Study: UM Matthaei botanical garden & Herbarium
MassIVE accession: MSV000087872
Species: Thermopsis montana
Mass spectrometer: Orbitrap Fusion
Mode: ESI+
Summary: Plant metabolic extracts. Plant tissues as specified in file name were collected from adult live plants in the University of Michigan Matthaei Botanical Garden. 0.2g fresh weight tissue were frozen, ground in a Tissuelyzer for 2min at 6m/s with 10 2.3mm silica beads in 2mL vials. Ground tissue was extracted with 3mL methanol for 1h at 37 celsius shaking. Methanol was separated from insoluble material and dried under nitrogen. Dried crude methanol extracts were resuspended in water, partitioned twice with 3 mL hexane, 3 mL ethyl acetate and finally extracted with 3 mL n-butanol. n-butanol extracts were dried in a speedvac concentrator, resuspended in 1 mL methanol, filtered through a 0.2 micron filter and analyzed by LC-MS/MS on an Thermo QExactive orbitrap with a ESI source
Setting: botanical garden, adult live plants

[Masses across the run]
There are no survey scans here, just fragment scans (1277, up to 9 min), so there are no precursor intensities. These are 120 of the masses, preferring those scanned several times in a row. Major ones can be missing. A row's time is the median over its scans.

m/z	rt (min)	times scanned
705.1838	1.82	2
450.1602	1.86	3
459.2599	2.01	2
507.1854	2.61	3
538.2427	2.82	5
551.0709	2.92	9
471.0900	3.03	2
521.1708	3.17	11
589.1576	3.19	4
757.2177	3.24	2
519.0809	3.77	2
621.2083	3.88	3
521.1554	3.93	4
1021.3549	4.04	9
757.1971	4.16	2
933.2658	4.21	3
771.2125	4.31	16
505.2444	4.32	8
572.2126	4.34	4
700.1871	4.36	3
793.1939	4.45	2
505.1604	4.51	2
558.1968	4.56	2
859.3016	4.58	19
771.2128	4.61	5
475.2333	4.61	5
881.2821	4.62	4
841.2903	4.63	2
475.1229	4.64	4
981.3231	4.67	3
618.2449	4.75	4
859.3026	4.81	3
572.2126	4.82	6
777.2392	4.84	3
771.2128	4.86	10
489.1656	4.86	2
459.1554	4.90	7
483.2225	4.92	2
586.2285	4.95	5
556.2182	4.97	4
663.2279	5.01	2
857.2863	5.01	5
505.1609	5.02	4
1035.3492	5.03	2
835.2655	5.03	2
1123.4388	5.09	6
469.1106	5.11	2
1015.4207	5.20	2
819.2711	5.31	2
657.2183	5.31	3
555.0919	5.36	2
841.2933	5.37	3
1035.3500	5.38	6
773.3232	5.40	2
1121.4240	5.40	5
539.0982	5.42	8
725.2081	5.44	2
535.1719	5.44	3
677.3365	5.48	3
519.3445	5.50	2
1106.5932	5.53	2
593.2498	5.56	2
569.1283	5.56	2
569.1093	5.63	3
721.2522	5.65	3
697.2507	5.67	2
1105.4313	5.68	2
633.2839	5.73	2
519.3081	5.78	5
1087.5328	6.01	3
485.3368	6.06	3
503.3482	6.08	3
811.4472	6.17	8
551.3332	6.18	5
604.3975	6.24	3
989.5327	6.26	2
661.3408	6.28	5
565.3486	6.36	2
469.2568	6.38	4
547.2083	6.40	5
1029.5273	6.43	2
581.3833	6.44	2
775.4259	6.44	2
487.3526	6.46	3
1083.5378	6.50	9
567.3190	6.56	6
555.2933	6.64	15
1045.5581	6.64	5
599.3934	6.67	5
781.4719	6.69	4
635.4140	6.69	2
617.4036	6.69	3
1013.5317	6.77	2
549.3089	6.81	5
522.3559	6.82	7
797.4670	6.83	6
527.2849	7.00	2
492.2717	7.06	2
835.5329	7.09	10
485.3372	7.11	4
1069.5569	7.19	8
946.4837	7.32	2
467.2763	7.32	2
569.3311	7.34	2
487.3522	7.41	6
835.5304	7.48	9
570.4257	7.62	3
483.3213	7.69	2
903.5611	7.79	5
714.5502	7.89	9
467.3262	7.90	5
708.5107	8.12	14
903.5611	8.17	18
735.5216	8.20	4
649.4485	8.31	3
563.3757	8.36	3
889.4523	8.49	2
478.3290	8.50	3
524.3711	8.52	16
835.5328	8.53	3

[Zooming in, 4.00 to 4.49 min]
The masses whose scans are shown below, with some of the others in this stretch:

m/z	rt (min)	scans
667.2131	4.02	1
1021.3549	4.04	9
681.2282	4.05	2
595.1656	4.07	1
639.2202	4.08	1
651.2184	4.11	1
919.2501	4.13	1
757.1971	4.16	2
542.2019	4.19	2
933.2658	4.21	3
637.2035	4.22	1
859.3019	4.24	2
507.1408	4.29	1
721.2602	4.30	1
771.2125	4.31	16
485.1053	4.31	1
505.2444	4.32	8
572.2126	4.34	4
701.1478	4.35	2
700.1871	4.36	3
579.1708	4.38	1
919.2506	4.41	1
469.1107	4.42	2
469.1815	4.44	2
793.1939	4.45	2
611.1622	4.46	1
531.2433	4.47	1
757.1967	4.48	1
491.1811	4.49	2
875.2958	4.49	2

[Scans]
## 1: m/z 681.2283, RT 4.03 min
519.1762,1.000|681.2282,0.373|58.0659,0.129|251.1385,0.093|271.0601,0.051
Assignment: Neutral losses: C6H10O5 to 519.1762. Fragments with one fitting formula: 58.0659 C3H8N+. Formula candidates: C34H37N2O13+, score 0.10. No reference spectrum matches.

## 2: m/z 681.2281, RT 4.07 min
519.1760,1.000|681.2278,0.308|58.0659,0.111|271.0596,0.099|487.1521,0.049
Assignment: Neutral losses: C6H10O5 to 519.1760. Fragments with one fitting formula: 58.0659 C3H8N+. Formula candidates: C34H37N2O13+, score 0.08. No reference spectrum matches.

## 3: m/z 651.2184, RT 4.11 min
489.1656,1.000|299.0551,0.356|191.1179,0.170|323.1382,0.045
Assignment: Neutral losses: C6H10O5 to 489.1656. Formula candidates: C33H35N2O12+, score 0.12. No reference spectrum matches.

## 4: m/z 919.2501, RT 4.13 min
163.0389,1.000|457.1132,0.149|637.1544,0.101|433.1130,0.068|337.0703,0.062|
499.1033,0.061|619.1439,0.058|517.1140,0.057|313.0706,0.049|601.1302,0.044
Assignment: Ion formula C42H47O23+; adduct and structure open. Confidence 0.99.
Fragment ions:
163.0389 = C9H7O3+
313.0706 = C17H13O6+
337.0703 = C19H13O6+
433.1130 = C21H21O10+
457.1132 = C23H21O10+
499.1033 = C28H19O9+
517.1140 = C28H21O10+
619.1439 = C32H27O13+
637.1544 = C32H29O14+

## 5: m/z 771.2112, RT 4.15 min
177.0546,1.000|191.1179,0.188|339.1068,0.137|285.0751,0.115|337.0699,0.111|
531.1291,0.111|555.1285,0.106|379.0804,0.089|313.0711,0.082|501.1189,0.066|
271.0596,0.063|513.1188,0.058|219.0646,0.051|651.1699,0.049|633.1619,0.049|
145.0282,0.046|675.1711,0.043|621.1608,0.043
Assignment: Ion formula C37H39O18+; adduct and structure open. Confidence 1.00.
Fragment ions:
145.0282 = C9H5O2+
177.0546 = C10H9O3+
219.0646 = C12H11O4+
271.0596 = C15H11O5+
285.0751 = C16H13O5+
313.0711 = C17H13O6+
337.0699 = C19H13O6+
339.1068 = C16H19O8+
379.0804 = C21H15O7+
501.1189 = C28H21O9+
513.1188 = C29H21O9+
531.1291 = C29H23O10+
621.1608 = C32H29O13+
633.1619 = C33H29O13+
651.1699 = C33H31O14+
675.1711 = C35H31O14+

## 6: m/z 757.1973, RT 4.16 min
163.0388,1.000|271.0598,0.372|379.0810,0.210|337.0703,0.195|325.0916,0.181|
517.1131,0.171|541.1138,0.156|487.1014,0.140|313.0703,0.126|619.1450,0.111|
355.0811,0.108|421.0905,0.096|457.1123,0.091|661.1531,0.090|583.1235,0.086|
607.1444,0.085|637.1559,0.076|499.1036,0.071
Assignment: Tentatively O=C(C=Cc1ccc(O)c(O)c1)OCC1OC(OC2C(c3c(O)cc4oc(-c5ccc(O)cc5)cc(=O)c4c3O)OC(CO)C(O)C2O)C(O)C(O)C1O or a related isomer (C36H36O18, [M+H]+). Confidence 0.51. Class: Flavonoids.
Fragment ions:
163.0388 = C9H7O3+
271.0598 = C15H11O5+
313.0703 = C17H13O6+
325.0916 = C15H17O8+
337.0703 = C19H13O6+
355.0811 = C19H15O7+
379.0810 = C21H15O7+
421.0905 = C23H17O8+
457.1123 = C23H21O10+
487.1014 = C27H19O9+
499.1036 = C28H19O9+
517.1131 = C28H21O10+
607.1444 = C31H27O13+
619.1450 = C32H27O13+
637.1559 = C32H29O14+
661.1531 = C34H29O14+

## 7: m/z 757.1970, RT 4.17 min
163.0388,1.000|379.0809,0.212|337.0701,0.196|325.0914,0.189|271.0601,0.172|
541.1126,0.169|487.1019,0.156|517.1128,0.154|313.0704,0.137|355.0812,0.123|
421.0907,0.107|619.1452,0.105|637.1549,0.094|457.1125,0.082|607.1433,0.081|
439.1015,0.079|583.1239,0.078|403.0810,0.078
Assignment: Tentatively O=C(C=Cc1ccc(O)c(O)c1)OCC1OC(OC2C(c3c(O)cc4oc(-c5ccc(O)cc5)cc(=O)c4c3O)OC(CO)C(O)C2O)C(O)C(O)C1O or a related isomer (C36H36O18, [M+H]+). Confidence 0.51. Class: Flavonoids.
Fragment ions:
163.0388 = C9H7O3+
271.0601 = C15H11O5+
313.0704 = C17H13O6+
325.0914 = C15H17O8+
337.0701 = C19H13O6+
355.0812 = C19H15O7+
379.0809 = C21H15O7+
403.0810 = C23H15O7+
421.0907 = C23H17O8+
439.1015 = C23H19O9+
457.1125 = C23H21O10+
487.1019 = C27H19O9+
517.1128 = C28H21O10+
607.1433 = C31H27O13+
619.1452 = C32H27O13+
637.1549 = C32H29O14+

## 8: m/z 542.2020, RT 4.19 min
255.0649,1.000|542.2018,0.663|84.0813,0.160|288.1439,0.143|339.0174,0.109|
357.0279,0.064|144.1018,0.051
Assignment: Ion C28H32NO10+, likely [M+H]+ of C28H31NO10; structure open. Confidence 0.97. Class: Isoflavonoids.
Fragment ions:
84.0813 = C5H10N+
144.1018 = C7H14NO2+
255.0649 = C15H11O4+
288.1439 = C13H22NO6+
542.2018 = C28H32NO10+ (precursor)

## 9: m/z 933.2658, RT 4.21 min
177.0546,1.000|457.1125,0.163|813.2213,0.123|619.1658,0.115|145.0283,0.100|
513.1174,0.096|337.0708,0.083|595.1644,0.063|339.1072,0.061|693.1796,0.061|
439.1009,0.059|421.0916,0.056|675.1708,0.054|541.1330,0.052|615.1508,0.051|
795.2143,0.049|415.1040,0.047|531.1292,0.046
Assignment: Ion formula C43H49O23+; adduct and structure open. Confidence 1.00. Class: Flavonoids.
Fragment ions:
145.0283 = C9H5O2+
177.0546 = C10H9O3+
337.0708 = C19H13O6+
339.1072 = C16H19O8+
415.1040 = C21H19O9+
421.0916 = C23H17O8+
439.1009 = C23H19O9+
457.1125 = C23H21O10+
513.1174 = C29H21O9+
531.1292 = C29H23O10+
541.1330 = C27H25O12+
595.1644 = C27H31O15+
615.1508 = C33H27O12+
619.1658 = C29H31O15+
675.1708 = C35H31O14+
693.1796 = C35H33O15+
795.2143 = C39H39O18+
813.2213 = C39H41O19+

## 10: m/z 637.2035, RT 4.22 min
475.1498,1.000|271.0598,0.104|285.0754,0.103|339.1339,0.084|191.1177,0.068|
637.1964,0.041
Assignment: Neutral losses: C6H10O5 to 475.1498. Formula candidates: C32H33N2O12+, score 0.12. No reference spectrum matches.

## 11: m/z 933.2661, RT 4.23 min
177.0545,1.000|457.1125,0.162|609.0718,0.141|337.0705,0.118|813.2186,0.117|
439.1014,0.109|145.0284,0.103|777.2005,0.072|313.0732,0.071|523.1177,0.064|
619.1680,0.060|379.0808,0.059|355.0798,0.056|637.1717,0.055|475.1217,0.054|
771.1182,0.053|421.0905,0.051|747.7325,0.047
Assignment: Ion formula probably C43H49O23+. Confidence 0.88.
Fragment ions:
145.0284 = C9H5O2+
177.0545 = C10H9O3+
337.0705 = C19H13O6+
355.0798 = C19H15O7+
379.0808 = C21H15O7+
421.0905 = C23H17O8+
439.1014 = C23H19O9+
457.1125 = C23H21O10+
475.1217 = C23H23O11+
609.0718 = C25H21O18+
619.1680 = C29H31O15+

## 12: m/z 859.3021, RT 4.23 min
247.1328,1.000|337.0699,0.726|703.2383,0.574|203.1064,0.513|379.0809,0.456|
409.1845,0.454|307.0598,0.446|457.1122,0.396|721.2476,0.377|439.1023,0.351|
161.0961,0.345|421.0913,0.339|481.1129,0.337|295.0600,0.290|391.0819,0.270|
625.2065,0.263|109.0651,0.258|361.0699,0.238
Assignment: Ion C42H51O19+, likely [M+H]+ of C42H50O19; structure open. This scan alone may not settle the call. Confidence 0.74.
Fragment ions:
109.0651 = C7H9O+
161.0961 = C11H13O+
203.1064 = C13H15O2+
247.1328 = C15H19O3+
295.0600 = C17H11O5+
307.0598 = C18H11O5+
337.0699 = C19H13O6+
361.0699 = C21H13O6+
379.0809 = C21H15O7+
391.0819 = C22H15O7+
409.1845 = C21H29O8+
421.0913 = C23H17O8+
439.1023 = C23H19O9+
457.1122 = C23H21O10+
481.1129 = C25H21O10+
721.2476 = C38H41O14+

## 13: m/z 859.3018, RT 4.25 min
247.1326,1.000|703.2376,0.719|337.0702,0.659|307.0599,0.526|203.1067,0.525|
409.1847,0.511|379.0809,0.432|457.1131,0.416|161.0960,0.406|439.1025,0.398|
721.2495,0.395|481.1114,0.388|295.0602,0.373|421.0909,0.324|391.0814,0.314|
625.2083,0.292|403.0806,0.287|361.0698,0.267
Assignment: Ion C42H51O19+, likely [M+H]+ of C42H50O19; structure open. This scan alone may not settle the call. Confidence 0.74.
Fragment ions:
161.0960 = C11H13O+
203.1067 = C13H15O2+
247.1326 = C15H19O3+
295.0602 = C17H11O5+
307.0599 = C18H11O5+
337.0702 = C19H13O6+
361.0698 = C21H13O6+
379.0809 = C21H15O7+
391.0814 = C22H15O7+
403.0806 = C23H15O7+
409.1847 = C21H29O8+
421.0909 = C23H17O8+
439.1025 = C23H19O9+
457.1131 = C23H21O10+
481.1114 = C25H21O10+
721.2495 = C38H41O14+

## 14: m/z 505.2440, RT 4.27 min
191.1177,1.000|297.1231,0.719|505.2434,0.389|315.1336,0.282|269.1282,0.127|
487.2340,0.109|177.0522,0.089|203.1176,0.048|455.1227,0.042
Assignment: Ion C28H33N4O5+, likely [M+H]+ of C28H32N4O5; structure open. Confidence 0.91.
Fragment ions:
191.1177 = C11H15N2O+
203.1176 = C12H15N2O+
269.1282 = C16H17N2O2+
297.1231 = C17H17N2O3+
315.1336 = C17H19N2O4+
487.2340 = C28H31N4O4+
505.2434 = C28H33N4O5+ (precursor)

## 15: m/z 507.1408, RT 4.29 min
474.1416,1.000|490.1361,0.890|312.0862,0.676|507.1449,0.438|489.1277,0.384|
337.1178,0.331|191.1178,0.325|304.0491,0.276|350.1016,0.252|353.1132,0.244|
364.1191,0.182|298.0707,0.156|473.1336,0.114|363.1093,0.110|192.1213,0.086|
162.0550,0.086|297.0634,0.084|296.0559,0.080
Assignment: Ion formula probably C24H25O12+. The selected precursor is its M+2 isotope peak.

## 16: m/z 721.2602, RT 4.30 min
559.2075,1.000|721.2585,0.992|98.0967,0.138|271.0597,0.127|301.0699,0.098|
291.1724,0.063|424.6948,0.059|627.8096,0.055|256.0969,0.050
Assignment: Neutral losses: C6H10O5 to 559.2075. Fragments with one fitting formula: 98.0967 C6H12N+. No formula scored well. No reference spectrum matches.

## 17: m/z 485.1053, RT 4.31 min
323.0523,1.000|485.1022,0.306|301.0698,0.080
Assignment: Ion C22H22NaO11+, likely [M+Na]+ of C22H22O11; structure open. Confidence 0.78.
Fragment ions:
323.0523 = C16H12NaO6+
485.1022 = C22H22NaO11+ (precursor)
Chance of each structure for C22H22O11 [M+Na]+:
Tectoridin, COc1c(OC2OC(CO)C(O)C(O)C2O)cc2occ(-c3ccc(O)cc3)c(=O)c2c1O 34%
Homoplantaginin, COc1c(OC2OC(CO)C(O)C(O)C2O)cc2oc(-c3ccc(O)cc3)cc(=O)c2c1O 8%
something else 58%

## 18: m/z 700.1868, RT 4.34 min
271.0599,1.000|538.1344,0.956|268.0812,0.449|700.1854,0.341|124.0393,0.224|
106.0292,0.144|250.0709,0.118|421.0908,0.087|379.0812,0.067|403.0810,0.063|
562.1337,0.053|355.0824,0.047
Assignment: Ion C33H34NO16+, likely [M+H]+ of C33H33NO16; structure open. Confidence 0.76.
Fragment ions:
106.0292 = C6H4NO+
124.0393 = C6H6NO2+
250.0709 = C12H12NO5+
268.0812 = C12H14NO6+
271.0599 = C15H11O5+
355.0824 = C19H15O7+
379.0812 = C21H15O7+
403.0810 = C23H15O7+
421.0908 = C23H17O8+
538.1344 = C27H24NO11+
562.1337 = C29H24NO11+
700.1854 = C33H34NO16+ (precursor)
Chance of each structure for C33H33NO16 [M+H]+:
O=C(OCC1OC(Oc2ccc(-c3coc4cc(OC5OC(CO)C(O)C(O)C5O)cc(O)c4c3=O)cc2)C(O)C(O)C1O)c1cccnc1 (in silico) 11%
O=C(OCC1OC(Oc2ccc(-c3cc(=O)c4c(O)cc(OC5OC(CO)C(O)C(O)C5O)cc4o3)cc2)C(O)C(O)C1O)c1cccnc1 (in silico) 3%
something else 86%

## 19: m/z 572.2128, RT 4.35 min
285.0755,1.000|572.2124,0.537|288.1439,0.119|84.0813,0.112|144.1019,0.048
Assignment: Ion formula C29H34NO11+; adduct and structure open. Confidence 1.00. Class: Isoflavonoids.
Fragment ions:
84.0813 = C5H10N+
144.1019 = C7H14NO2+
285.0755 = C16H13O5+
288.1439 = C13H22NO6+
572.2124 = C29H34NO11+ (precursor)

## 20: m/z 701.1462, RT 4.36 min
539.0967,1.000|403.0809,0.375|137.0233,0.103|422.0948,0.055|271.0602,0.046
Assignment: Formula candidates: C31H29N2O17+, score 0.41. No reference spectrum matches.

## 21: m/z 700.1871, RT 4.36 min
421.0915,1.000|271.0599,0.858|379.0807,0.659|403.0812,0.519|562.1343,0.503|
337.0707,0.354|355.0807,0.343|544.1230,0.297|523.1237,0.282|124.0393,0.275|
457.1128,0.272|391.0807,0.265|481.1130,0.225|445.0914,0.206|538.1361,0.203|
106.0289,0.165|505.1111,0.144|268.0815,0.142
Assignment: Ion C33H34NO16+, likely [M+H]+ of C33H33NO16; structure open. Confidence 0.95.
Fragment ions:
106.0289 = C6H4NO+
124.0393 = C6H6NO2+
268.0815 = C12H14NO6+
271.0599 = C15H11O5+
337.0707 = C19H13O6+
355.0807 = C19H15O7+
379.0807 = C21H15O7+
391.0807 = C22H15O7+
403.0812 = C23H15O7+
421.0915 = C23H17O8+
445.0914 = C25H17O8+
457.1128 = C23H21O10+
481.1130 = C25H21O10+
505.1111 = C27H21O10+
523.1237 = C27H23O11+
538.1361 = C27H24NO11+
544.1230 = C26H24O13+•
562.1343 = C29H24NO11+

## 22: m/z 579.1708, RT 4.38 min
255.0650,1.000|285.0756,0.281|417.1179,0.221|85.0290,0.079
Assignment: Ion C27H31O14+, likely [M+H]+ of C27H30O14; structure open. Confidence 0.91.
Fragment ions:
85.0290 = C4H5O2+
255.0650 = C15H11O4+
285.0756 = C16H13O5+
417.1179 = C21H21O9+

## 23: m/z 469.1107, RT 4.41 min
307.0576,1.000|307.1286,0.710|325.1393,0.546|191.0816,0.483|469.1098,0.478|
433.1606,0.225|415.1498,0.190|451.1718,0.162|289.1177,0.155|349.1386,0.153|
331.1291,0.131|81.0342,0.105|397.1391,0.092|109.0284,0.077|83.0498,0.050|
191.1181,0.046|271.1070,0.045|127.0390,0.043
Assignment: Neutral losses: C6H10O5 to 307.0576. Fragments with one fitting formula: 81.0342 C5H5O+. No formula scored well. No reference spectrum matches.

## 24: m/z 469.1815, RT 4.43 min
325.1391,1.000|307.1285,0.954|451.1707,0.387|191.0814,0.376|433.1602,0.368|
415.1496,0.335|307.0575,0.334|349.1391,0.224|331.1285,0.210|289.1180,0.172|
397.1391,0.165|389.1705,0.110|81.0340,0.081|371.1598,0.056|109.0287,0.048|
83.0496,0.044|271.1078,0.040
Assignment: Ion formula probably C21H29N2O10+. Confidence 0.85.
Fragment ions:
81.0340 = C5H5O+
83.0496 = C5H7O+
109.0287 = C6H5O2+
191.0814 = C10H11N2O2+
271.1078 = C15H15N2O3+
289.1180 = C15H17N2O4+
307.0575 = C13H11N2O7+
307.1285 = C15H19N2O5+
325.1391 = C15H21N2O6+
331.1285 = C17H19N2O5+
349.1391 = C17H21N2O6+
371.1598 = C20H23N2O5+
389.1705 = C20H25N2O6+
397.1391 = C21H21N2O6+
415.1496 = C21H23N2O7+
433.1602 = C21H25N2O8+
451.1707 = C21H27N2O9+

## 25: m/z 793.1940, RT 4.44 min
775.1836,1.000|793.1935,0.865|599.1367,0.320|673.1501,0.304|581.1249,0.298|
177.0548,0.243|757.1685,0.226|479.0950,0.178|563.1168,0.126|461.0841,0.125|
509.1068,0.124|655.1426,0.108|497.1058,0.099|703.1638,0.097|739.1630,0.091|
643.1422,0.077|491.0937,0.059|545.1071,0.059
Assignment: Tentatively Apigenin 6-C-(2-O-feruloyl)glucoside 8-C-glucoside, COc1cc(C=CC(=O)OC2C(c3c(O)c(C4OC(CO)C(O)C(O)C4O)c(O)c4c(=O)cc(-c5ccc(O)cc5)oc34)OC(CO)C(O)C2O)ccc1O or a related isomer (C37H38O18, [M+Na]+). Confidence 0.52.
Fragment ions:
177.0548 = C10H9O3+
461.0841 = C23H18NaO9+
479.0950 = C23H20NaO10+
491.0937 = C24H20NaO10+
581.1249 = C27H26NaO13+
599.1367 = C27H28NaO14+
673.1501 = C33H30NaO14+
775.1836 = C37H36NaO17+
793.1935 = C37H38NaO18+ (precursor)
Chance of each structure for C37H38O18 [M+Na]+:
Apigenin 6-C-(2-O-feruloyl)glucoside 8-C-glucoside, COc1cc(C=CC(=O)OC2C(c3c(O)c(C4OC(CO)C(O)C(O)C4O)c(O)c4c(=O)cc(-c5ccc(O)cc5)oc34)OC(CO)C(O)C2O)ccc1O 18%
COc1cc(C=CC(=O)OC2C(c3c(O)c(C4OC(CO)C(O)C(O)C4O)c4oc(-c5ccc(O)cc5)cc(=O)c4c3O)OC(CO)C(O)C2O)ccc1O 5%
something else 77%

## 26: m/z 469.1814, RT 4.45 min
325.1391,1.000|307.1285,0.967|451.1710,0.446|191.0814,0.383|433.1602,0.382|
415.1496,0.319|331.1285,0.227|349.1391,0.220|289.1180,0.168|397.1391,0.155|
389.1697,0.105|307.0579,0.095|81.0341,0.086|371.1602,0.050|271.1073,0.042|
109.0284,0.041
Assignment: Ion formula probably C21H29N2O10+. Confidence 0.85.
Fragment ions:
81.0341 = C5H5O+
109.0284 = C6H5O2+
191.0814 = C10H11N2O2+
271.1073 = C15H15N2O3+
289.1180 = C15H17N2O4+
307.0579 = C13H11N2O7+
307.1285 = C15H19N2O5+
325.1391 = C15H21N2O6+
331.1285 = C17H19N2O5+
349.1391 = C17H21N2O6+
371.1602 = C20H23N2O5+
389.1697 = C20H25N2O6+
397.1391 = C21H21N2O6+
415.1496 = C21H23N2O7+
433.1602 = C21H25N2O8+
451.1710 = C21H27N2O9+

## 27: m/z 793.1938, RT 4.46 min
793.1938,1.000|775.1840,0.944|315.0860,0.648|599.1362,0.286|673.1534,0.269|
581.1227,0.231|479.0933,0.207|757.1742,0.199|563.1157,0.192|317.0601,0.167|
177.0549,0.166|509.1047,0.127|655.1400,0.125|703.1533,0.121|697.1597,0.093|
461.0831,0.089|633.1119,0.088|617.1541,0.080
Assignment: Tentatively Apigenin 6-C-(2-O-feruloyl)glucoside 8-C-glucoside, COc1cc(C=CC(=O)OC2C(c3c(O)c(C4OC(CO)C(O)C(O)C4O)c(O)c4c(=O)cc(-c5ccc(O)cc5)oc34)OC(CO)C(O)C2O)ccc1O or a related isomer (C37H38O18, [M+Na]+). Confidence 0.52.
Fragment ions:
177.0549 = C10H9O3+
315.0860 = C17H15O6+
461.0831 = C23H18NaO9+
479.0933 = C23H20NaO10+
509.1047 = C24H22NaO11+
563.1157 = C27H24NaO12+
599.1362 = C27H28NaO14+
633.1119 = C28H25O17+
655.1400 = C33H28NaO13+
703.1533 = C32H31O18+
775.1840 = C37H36NaO17+
793.1938 = C37H38NaO18+ (precursor)
Chance of each structure for C37H38O18 [M+Na]+:
Apigenin 6-C-(2-O-feruloyl)glucoside 8-C-glucoside, COc1cc(C=CC(=O)OC2C(c3c(O)c(C4OC(CO)C(O)C(O)C4O)c(O)c4c(=O)cc(-c5ccc(O)cc5)oc34)OC(CO)C(O)C2O)ccc1O 18%
COc1cc(C=CC(=O)OC2C(c3c(O)c(C4OC(CO)C(O)C(O)C4O)c4oc(-c5ccc(O)cc5)cc(=O)c4c3O)OC(CO)C(O)C2O)ccc1O 5%
something else 77%

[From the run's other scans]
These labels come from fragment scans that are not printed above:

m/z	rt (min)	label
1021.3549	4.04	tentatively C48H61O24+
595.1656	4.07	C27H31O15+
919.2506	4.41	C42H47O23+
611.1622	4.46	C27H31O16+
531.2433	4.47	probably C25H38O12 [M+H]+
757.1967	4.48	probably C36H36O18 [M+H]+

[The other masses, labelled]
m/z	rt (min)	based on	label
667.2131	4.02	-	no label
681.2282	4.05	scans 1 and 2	no label
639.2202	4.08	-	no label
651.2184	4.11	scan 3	no label
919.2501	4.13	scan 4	C42H47O23+
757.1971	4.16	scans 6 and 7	tentatively O=C(C=Cc1ccc(O)c(O)c1)OCC1OC(OC2C(c3c(O)cc4oc(-c5ccc(O)cc5)cc(=O)c4c3O)OC(CO)C(O)C2O)C(O)C(O)C1O or an isomer, C36H36O18 [M+H]+
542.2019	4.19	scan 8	probably C28H31NO10 [M+H]+
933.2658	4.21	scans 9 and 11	C43H49O23+
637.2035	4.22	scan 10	no label
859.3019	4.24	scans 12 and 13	probably C42H50O19 [M+H]+
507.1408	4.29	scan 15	perhaps an isotope peak of C24H25O12+
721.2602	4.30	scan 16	no label
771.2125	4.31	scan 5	C37H39O18+
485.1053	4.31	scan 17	probably C22H22O11 [M+Na]+
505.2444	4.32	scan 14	probably C28H32N4O5 [M+H]+
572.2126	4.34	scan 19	C29H34NO11+
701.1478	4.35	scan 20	no label
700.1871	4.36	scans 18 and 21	probably C33H33NO16 [M+H]+
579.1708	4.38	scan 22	probably C27H30O14 [M+H]+
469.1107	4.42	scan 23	no label
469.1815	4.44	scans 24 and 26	tentatively C21H29N2O10+
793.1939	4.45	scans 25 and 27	tentatively Apigenin 6-C-(2-O-feruloyl)glucoside 8-C-glucoside or an isomer, C37H38O18 [M+Na]+
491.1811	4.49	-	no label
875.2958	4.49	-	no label